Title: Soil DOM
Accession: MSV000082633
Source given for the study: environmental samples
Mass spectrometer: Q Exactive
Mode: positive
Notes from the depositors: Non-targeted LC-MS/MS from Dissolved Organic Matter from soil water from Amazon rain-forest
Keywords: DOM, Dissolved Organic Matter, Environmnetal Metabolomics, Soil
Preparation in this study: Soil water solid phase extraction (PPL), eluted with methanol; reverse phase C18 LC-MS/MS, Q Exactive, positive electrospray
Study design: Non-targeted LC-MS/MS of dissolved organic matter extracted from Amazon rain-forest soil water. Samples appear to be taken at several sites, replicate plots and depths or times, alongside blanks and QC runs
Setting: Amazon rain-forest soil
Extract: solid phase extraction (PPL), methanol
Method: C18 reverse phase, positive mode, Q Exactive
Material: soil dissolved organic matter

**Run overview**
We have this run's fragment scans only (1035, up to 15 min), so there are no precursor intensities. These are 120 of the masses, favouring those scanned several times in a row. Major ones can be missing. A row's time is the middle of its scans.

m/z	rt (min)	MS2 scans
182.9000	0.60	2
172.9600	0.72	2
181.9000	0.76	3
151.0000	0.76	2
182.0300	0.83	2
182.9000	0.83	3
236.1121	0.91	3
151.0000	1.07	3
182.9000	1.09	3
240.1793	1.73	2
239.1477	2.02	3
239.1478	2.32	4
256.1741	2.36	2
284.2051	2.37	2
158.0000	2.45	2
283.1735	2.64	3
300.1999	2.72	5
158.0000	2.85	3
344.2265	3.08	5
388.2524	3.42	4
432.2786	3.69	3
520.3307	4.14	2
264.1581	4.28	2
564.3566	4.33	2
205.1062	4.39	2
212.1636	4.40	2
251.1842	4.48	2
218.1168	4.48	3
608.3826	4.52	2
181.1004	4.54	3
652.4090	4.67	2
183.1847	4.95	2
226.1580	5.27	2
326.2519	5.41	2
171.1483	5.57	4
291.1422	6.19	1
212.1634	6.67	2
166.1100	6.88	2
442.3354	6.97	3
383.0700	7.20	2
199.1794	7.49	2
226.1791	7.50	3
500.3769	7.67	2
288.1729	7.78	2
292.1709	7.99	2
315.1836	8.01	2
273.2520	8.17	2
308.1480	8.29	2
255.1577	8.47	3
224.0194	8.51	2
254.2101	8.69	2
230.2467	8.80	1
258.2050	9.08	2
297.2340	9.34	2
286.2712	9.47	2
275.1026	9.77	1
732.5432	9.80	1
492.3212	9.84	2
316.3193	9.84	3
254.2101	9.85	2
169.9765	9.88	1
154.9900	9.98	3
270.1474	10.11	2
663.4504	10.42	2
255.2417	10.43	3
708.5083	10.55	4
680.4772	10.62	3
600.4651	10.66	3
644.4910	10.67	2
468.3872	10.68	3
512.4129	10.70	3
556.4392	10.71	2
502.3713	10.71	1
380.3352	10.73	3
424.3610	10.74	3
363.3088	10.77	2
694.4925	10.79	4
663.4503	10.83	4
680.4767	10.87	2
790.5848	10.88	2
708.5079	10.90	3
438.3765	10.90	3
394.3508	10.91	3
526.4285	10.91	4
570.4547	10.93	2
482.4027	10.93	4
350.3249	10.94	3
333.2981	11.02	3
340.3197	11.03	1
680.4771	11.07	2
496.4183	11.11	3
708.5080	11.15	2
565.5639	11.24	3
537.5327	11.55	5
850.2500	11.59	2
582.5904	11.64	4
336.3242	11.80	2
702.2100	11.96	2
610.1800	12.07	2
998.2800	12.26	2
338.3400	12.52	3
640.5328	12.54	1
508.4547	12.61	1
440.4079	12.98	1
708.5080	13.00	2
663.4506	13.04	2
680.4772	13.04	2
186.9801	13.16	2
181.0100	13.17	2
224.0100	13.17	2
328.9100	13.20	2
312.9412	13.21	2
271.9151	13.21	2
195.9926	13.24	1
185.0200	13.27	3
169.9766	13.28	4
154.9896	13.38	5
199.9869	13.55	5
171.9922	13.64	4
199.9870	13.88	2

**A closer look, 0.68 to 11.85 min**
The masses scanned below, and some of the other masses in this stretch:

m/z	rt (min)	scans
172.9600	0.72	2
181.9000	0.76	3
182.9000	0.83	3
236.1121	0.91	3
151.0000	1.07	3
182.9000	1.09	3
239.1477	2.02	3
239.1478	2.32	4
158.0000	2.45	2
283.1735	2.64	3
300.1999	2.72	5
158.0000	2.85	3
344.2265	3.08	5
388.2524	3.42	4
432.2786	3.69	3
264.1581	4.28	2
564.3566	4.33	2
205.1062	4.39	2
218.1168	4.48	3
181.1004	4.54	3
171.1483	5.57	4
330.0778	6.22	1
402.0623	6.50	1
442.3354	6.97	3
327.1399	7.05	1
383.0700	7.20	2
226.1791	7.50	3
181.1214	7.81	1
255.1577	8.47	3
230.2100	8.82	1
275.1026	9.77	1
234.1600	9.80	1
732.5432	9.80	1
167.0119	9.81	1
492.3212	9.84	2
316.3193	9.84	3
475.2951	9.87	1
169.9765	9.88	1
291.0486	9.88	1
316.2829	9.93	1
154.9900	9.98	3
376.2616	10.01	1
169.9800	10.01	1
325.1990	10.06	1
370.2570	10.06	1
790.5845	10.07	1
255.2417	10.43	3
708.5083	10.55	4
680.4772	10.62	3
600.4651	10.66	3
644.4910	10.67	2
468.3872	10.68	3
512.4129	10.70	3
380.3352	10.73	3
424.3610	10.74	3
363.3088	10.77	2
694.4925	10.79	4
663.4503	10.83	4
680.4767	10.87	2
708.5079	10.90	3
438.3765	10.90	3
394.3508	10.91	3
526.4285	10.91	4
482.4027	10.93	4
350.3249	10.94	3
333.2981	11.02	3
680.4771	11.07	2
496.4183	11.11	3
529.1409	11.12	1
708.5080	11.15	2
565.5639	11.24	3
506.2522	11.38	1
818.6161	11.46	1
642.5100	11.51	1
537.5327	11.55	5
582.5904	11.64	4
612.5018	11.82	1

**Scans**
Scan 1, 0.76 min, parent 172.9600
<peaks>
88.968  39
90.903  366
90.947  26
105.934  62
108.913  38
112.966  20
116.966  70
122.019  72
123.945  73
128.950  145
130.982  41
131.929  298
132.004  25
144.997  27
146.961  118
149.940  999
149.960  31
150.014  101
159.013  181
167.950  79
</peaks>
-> Likely inorganic or metal-containing ion.

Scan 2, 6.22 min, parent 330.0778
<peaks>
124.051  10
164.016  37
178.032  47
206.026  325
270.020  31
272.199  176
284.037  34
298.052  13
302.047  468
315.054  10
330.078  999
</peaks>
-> Losses from the precursor: C2H4 to 302.047. Assigned ions: 302.047 C15H12NO4S+, 206.026 C10H8NO2S+. Tentative composition C17H16NO4S+.
Possible structures for C17H15NO4S [M+H]+ (probability): 17% CCOc1ccc(C=C2N=C(c3cccs3)OC2=O)cc1OC; 5% CCOc1cc(C=C2OC(=O)c3c2cc(C)[nH]c3=S)ccc1O; 78% none of these

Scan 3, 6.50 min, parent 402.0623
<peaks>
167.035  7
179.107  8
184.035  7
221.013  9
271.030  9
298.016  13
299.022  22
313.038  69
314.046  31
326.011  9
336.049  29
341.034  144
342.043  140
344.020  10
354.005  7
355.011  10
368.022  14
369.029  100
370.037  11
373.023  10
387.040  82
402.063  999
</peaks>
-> Losses from the precursor: C2H4O2 to 342.043. Formula candidates: C19H16NO7S+, score 0.88. Top candidate: [M+H]+ of C19H15NO7S. If C19H16NO7S+: fragments: 342.043 C17H12NO5S+, 336.049 C18H10NO6+, 314.046 C16H12NO4S+. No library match.

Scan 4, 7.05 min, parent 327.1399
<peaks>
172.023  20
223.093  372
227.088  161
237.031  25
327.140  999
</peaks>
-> Assigned ions: 227.088 C9H16NaO5+, 223.093 C10H16NaO4+. Tentative composition C14H24NaO7+.
Possible structures for C14H24O7 [M+Na]+ (probability): 28% [4-propanoyloxy-3-(propanoyloxymethoxy)butyl] propanoate, CCC(=O)OCCC(COC(=O)CC)OCOC(=O)CC; 72% none of these

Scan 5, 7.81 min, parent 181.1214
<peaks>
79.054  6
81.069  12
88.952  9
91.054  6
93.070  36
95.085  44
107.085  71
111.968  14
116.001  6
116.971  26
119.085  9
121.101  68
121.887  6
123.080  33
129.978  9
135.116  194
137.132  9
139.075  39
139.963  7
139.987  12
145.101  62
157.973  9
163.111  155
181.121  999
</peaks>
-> Losses from the precursor: H2O to 163.111, 2 H2O to 145.101, CH2O2 to 135.116, C2H4O2 to 121.101. Fragment formulas: 163.111 C11H15O+, 135.116 C10H15+, 107.085 C8H11+. [M+H]+ of C11H16O2, probably Dihydroactinidiolide, CC1(C)CCCC2(C)OC(=O)C=C12.
Possible structures for C11H16O2 [M+H]+ (probability): 83% Dihydroactinidiolide, CC1(C)CCCC2(C)OC(=O)C=C12; 17% none of these

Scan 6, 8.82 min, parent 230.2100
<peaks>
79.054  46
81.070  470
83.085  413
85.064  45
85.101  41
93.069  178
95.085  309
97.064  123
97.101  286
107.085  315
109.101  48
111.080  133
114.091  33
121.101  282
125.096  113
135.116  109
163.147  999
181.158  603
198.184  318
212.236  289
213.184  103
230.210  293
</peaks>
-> Losses from the precursor: NH3 to 213.184, CH4O to 198.184. Fragments: 181.158 C12H21O+, 163.147 C12H19+. C13H28NO2+; most likely C13H27NO2 as [M+H]+. No structure assigned.

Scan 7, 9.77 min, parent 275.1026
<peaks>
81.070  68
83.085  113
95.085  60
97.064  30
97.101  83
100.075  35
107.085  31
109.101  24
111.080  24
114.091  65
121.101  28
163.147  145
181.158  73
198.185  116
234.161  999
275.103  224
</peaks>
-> Composition C17H16NaO2+; not identified further. This ion alone may not settle the call. Much of the strong signal is not assigned to this ion.

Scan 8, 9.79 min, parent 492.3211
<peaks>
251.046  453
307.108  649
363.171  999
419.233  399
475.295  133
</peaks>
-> Losses from the precursor: NH3 to 475.295. Fragment formulas: 363.171 C20H28O4P+, 307.108 C16H20O4P+. [M+NH4]+ of C28H43O4P; best candidate, uncertain: bis(2,4-ditert-butylphenyl) hydrogen phosphate, CC(C)(C)c1ccc(OP(=O)(O)Oc2ccc(C(C)(C)C)cc2C(C)(C)C)c(C(C)(C)C)c1.
Possible structures for C28H43O4P [M+NH4]+ (probability): 64% bis(2,4-ditert-butylphenyl) hydrogen phosphate, CC(C)(C)c1ccc(OP(=O)(O)Oc2ccc(C(C)(C)C)cc2C(C)(C)C)c(C(C)(C)C)c1; 4% bis(2,6-ditert-butylphenyl) hydrogen phosphate, CC(C)(C)c1cccc(C(C)(C)C)c1OP(=O)(O)Oc1c(C(C)(C)C)cccc1C(C)(C)C; 3% bis(3,5-ditert-butylphenyl) hydrogen phosphate, CC(C)(C)c1cc(OP(=O)(O)Oc2cc(C(C)(C)C)cc(C(C)(C)C)c2)cc(C(C)(C)C)c1; 29% none of these

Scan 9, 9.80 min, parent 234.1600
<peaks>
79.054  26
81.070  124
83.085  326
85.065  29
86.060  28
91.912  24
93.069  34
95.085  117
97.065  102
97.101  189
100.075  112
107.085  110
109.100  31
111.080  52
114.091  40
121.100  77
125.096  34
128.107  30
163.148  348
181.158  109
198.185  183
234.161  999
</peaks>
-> Tentative composition C12H25ClNO+. This scan alone may not settle the call.

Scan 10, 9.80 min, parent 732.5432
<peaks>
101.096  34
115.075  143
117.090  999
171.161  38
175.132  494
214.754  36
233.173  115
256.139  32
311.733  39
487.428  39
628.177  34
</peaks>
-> Assigned ions: 175.132 C9H19O3+, 117.090 C6H13O2+, 115.075 C6H11O2+. [M+NH4]+ of C36H74O13, probably PPG (12), CC(O)COC(C)COC(C)COC(C)COC(C)COC(C)COC(C)COC(C)COC(C)COC(C)COC(C)COC(C)CO.
Possible structures for C36H74O13 [M+NH4]+ (probability): 88% PPG (12), CC(O)COC(C)COC(C)COC(C)COC(C)COC(C)COC(C)COC(C)COC(C)COC(C)COC(C)COC(C)CO; 12% none of these

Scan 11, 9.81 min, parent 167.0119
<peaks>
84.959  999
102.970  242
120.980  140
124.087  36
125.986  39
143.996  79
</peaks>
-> Likely inorganic or metal-containing ion.

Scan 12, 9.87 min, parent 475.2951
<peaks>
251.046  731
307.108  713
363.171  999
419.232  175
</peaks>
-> Comes out with scan 8, and together they fit one molecule, C28H43O4P, as [M+NH4]+ there and [M+H]+ here. Fragments: 419.232 C24H36O4P+, 363.171 C20H28O4P+, 307.108 C16H20O4P+, 251.046 C12H12O4P+. [M+H]+ of C28H43O4P; best candidate, uncertain: bis(2,4-ditert-butylphenyl) hydrogen phosphate, CC(C)(C)c1ccc(OP(=O)(O)Oc2ccc(C(C)(C)C)cc2C(C)(C)C)c(C(C)(C)C)c1.
Possible structures for C28H43O4P [M+H]+ (probability): 59% bis(2,4-ditert-butylphenyl) hydrogen phosphate, CC(C)(C)c1ccc(OP(=O)(O)Oc2ccc(C(C)(C)C)cc2C(C)(C)C)c(C(C)(C)C)c1; 41% none of these

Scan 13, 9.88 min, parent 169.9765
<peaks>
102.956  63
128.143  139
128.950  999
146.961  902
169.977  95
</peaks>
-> Likely inorganic or metal-containing ion.

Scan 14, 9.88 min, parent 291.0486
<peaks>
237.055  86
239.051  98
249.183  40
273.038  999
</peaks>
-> Losses from the precursor: H2O to 273.038. Tentative composition C14H11O7+.

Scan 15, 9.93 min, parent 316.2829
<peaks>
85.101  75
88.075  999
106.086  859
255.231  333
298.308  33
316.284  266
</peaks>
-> Assigned product ions: 255.231 C16H31O2+, 106.086 C4H12NO2+, 88.075 C4H10NO+, 85.101 C6H13+. [M+H]+ of C18H37NO3; probably N,N-bis(2-hydroxyethyl)tetradecanamide, CCCCCCCCCCCCCC(=O)N(CCO)CCO or a near isomer.

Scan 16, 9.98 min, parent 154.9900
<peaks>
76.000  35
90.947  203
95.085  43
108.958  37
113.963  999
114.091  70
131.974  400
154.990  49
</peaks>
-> Likely inorganic or metal-containing ion.

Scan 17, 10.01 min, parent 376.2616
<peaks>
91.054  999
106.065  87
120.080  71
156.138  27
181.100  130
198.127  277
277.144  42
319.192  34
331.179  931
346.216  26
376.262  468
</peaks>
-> Assigned product ions: 198.127 C14H16N+, 181.100 C14H13+, 91.054 C7H7+. Tentative composition C26H34NO+.

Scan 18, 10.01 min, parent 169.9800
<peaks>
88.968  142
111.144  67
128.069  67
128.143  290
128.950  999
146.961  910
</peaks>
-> Likely inorganic or metal-containing ion.

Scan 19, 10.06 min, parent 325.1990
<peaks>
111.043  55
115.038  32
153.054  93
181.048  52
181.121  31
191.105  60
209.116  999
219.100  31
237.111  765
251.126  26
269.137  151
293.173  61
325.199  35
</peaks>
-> Losses from the precursor: C4H8 to 269.137. C18H29O5+; most likely C18H28O5 as [M+H]+. No structure assigned.

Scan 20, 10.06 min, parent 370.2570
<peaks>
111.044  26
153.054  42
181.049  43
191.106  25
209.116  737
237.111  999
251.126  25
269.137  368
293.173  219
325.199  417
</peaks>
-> Losses from the precursor: C2H7N to 325.199. Assigned product ions: 325.199 C18H29O5+, 209.116 C12H17O3+. Tentative composition C20H36NO5+.

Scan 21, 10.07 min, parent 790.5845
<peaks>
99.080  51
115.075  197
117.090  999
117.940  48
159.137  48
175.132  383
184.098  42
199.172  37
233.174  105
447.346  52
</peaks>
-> Fragments: 233.174 C12H25O4+, 175.132 C9H19O3+, 159.137 C9H19O2+, 117.090 C6H13O2+, 115.075 C6H11O2+, 99.080 C6H11O+. [M+NH4]+ of C39H80O14, probably CC(O)COC(C)COC(C)COC(C)COC(C)COC(C)COC(C)COC(C)COC(C)COC(C)COC(C)COC(C)COC(C)CO.
Possible structures for C39H80O14 [M+NH4]+ (probability): 75% CC(O)COC(C)COC(C)COC(C)COC(C)COC(C)COC(C)COC(C)COC(C)COC(C)COC(C)COC(C)COC(C)CO; 25% none of these

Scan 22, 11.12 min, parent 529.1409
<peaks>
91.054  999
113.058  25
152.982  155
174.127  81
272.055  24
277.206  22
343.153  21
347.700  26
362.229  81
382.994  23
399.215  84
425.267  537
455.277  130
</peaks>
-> Small ions: 174.127 C12H16N+, 91.054 C7H7+. Formula: undetermined. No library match.

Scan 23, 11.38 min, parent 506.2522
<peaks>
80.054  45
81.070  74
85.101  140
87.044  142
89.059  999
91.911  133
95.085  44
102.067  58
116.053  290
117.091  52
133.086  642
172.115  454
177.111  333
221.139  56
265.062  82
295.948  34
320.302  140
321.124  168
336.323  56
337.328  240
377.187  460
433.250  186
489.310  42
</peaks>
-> Small ions: 133.086 C6H13O3+, 89.059 C4H9O2+, 87.044 C4H7O2+, 85.101 C6H13+, 81.070 C6H9+. Formula: undetermined. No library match.

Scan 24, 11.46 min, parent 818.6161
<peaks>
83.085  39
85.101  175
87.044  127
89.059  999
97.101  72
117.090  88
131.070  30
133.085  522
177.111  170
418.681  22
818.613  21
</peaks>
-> Assigned product ions: 133.085 C6H13O3+, 89.059 C4H9O2+, 85.101 C6H13+. [M+NH4]+ of C41H84O14; a weak lead is CCCCCCCCCCCCCCCOCCOCCOCCOCCOCCOCCOCCOCCOCCOCCOCCOCCOCCO or something close to it.

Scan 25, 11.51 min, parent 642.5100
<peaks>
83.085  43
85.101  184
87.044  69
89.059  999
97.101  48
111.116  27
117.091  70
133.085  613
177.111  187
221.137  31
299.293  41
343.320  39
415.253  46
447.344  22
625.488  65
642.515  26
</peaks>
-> Fragment formulas: 177.111 C8H17O4+, 133.085 C6H13O3+, 89.059 C4H9O2+, 85.101 C6H13+. [M+NH4]+ of C33H68O10; a weak lead is CCCCCCCCCCCCCCCOCCOCCOCCOCCOCCOCCOCCOCCOCCO or something close to it. Class: Organooxygen compounds.

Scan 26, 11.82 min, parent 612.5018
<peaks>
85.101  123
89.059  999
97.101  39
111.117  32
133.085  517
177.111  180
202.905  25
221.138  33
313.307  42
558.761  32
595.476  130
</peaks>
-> Losses from the precursor: NH3 to 595.476. Assigned product ions: 595.476 C32H67O9+, 85.101 C6H13+. [M+NH4]+ of C32H66O9; a weak lead is CCCCCCCCCCCCCCCCOCCOCCOCCOCCOCCOCCOCCOCCO or something close to it. Class: Organooxygen compounds.

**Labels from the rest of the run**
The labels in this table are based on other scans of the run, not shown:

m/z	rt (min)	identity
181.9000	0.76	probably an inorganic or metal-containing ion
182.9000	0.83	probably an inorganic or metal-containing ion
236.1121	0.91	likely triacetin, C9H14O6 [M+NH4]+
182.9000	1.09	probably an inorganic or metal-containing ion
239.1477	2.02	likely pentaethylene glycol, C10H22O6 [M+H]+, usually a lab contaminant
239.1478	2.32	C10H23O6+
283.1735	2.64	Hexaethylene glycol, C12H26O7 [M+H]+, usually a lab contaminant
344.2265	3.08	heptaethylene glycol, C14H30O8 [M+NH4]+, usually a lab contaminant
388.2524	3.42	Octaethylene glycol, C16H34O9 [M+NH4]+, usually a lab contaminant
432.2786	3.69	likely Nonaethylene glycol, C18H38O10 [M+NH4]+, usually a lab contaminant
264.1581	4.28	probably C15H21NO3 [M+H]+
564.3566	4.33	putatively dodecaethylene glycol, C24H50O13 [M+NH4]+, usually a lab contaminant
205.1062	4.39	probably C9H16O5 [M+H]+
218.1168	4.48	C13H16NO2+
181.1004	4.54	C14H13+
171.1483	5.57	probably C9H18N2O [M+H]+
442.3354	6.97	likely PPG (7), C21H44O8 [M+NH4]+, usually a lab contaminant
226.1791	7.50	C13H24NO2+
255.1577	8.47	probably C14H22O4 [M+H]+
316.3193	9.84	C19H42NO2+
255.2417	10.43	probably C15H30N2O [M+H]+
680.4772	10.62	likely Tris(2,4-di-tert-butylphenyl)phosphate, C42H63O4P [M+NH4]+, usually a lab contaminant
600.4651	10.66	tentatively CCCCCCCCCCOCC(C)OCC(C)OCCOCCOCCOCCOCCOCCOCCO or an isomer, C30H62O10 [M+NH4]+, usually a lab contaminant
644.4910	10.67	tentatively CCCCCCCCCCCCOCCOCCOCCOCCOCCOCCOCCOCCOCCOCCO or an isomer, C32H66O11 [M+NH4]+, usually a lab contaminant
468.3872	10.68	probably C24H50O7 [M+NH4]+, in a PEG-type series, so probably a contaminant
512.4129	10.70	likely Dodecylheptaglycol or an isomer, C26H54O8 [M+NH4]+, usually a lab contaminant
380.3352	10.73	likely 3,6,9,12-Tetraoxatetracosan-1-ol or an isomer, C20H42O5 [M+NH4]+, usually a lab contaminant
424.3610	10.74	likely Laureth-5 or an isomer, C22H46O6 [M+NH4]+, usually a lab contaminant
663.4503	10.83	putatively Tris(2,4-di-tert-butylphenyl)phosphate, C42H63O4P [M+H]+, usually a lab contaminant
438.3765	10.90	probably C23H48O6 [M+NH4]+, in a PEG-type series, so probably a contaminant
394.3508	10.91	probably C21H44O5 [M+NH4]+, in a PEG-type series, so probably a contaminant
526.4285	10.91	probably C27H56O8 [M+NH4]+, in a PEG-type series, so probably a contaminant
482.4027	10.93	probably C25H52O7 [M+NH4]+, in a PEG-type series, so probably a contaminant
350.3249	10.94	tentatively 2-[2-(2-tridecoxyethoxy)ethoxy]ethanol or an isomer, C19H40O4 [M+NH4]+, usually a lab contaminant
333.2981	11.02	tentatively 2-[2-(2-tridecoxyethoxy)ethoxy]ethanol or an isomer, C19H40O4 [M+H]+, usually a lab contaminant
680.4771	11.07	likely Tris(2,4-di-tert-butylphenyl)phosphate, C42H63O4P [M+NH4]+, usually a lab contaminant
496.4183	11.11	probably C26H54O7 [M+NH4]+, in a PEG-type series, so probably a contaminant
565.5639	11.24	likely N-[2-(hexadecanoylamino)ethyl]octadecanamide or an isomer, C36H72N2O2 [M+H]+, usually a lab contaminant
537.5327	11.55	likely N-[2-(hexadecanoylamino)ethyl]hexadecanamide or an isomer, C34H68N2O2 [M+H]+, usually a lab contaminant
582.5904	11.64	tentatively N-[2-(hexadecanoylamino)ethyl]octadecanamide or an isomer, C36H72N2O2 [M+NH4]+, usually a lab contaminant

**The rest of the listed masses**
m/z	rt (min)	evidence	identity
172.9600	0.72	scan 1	probably an inorganic or metal-containing ion
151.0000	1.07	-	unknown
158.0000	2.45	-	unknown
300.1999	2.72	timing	probably [M+NH4]+ of the molecule that gives 283.1735 (Hexaethylene glycol), usually a lab contaminant
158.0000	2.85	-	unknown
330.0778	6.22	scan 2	tentatively C17H16NO4S+
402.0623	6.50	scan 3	unknown
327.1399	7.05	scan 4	tentatively C14H24NaO7+
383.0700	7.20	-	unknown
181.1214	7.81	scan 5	likely Dihydroactinidiolide, C11H16O2 [M+H]+
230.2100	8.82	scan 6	probably C13H27NO2 [M+H]+
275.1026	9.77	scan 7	probably C17H16NaO2+ (the spectrum may be mixed)
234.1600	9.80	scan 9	tentatively C12H25ClNO+
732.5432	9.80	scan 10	likely PPG (12), C36H74O13 [M+NH4]+, usually a lab contaminant
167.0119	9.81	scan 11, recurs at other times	probably an inorganic or metal-containing ion (perhaps background, or a peak's tail)
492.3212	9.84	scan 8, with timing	probably [M+NH4]+ of the molecule that gives 475.2951 (C28H43O4P), usually a lab contaminant
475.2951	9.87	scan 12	tentatively bis(2,4-ditert-butylphenyl) hydrogen phosphate, C28H43O4P [M+H]+, usually a lab contaminant
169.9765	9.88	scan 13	probably an inorganic or metal-containing ion
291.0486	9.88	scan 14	tentatively C14H11O7+
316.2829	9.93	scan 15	likely N,N-bis(2-hydroxyethyl)tetradecanamide or an isomer, C18H37NO3 [M+H]+, usually a lab contaminant
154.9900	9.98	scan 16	probably an inorganic or metal-containing ion
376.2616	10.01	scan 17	tentatively C26H34NO+
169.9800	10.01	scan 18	probably an inorganic or metal-containing ion
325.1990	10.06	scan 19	probably C18H28O5 [M+H]+
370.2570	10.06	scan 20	tentatively C20H36NO5+
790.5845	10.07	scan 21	likely CC(O)COC(C)COC(C)COC(C)COC(C)COC(C)COC(C)COC(C)COC(C)COC(C)COC(C)COC(C)COC(C)CO, C39H80O14 [M+NH4]+, usually a lab contaminant
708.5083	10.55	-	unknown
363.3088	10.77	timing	probably [M+H]+ of the molecule that gives 380.3352 (likely 3,6,9,12-Tetraoxatetracosan-1-ol or an isomer), usually a lab contaminant
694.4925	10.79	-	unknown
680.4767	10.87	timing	probably [M+NH4]+ of the molecule that gives 663.4503 (putatively Tris(2,4-di-tert-butylphenyl)phosphate), usually a lab contaminant
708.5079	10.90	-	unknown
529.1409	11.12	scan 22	unknown
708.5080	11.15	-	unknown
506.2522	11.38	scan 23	unknown
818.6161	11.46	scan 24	tentatively CCCCCCCCCCCCCCCOCCOCCOCCOCCOCCOCCOCCOCCOCCOCCOCCOCCOCCO or an isomer, C41H84O14 [M+NH4]+, usually a lab contaminant
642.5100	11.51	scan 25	tentatively CCCCCCCCCCCCCCCOCCOCCOCCOCCOCCOCCOCCOCCOCCO or an isomer, C33H68O10 [M+NH4]+, usually a lab contaminant
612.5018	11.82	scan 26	tentatively CCCCCCCCCCCCCCCCOCCOCCOCCOCCOCCOCCOCCOCCO or an isomer, C32H66O9 [M+NH4]+, usually a lab contaminant

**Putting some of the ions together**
- At 2.64 min, 2 masses probably come from one molecule, Hexaethylene glycol (C12H26O7), usually a lab contaminant: 283.1735 [M+H]+ and 300.1999 [M+NH4]+.
- At 9.87 min, 2 masses probably come from one molecule, tentatively bis(2,4-ditert-butylphenyl) hydrogen phosphate (C28H43O4P), usually a lab contaminant: 475.2951 [M+H]+ and 492.3212 [M+NH4]+.
- At 10.73 min, 2 masses probably come from one molecule, likely 3,6,9,12-Tetraoxatetracosan-1-ol or an isomer (C20H42O5), usually a lab contaminant: 380.3352 [M+NH4]+ and 363.3088 [M+H]+.
- At 10.83 min, 2 masses probably come from one molecule, putatively Tris(2,4-di-tert-butylphenyl)phosphate (C42H63O4P), usually a lab contaminant: 663.4503 [M+H]+ and 680.4767 [M+NH4]+.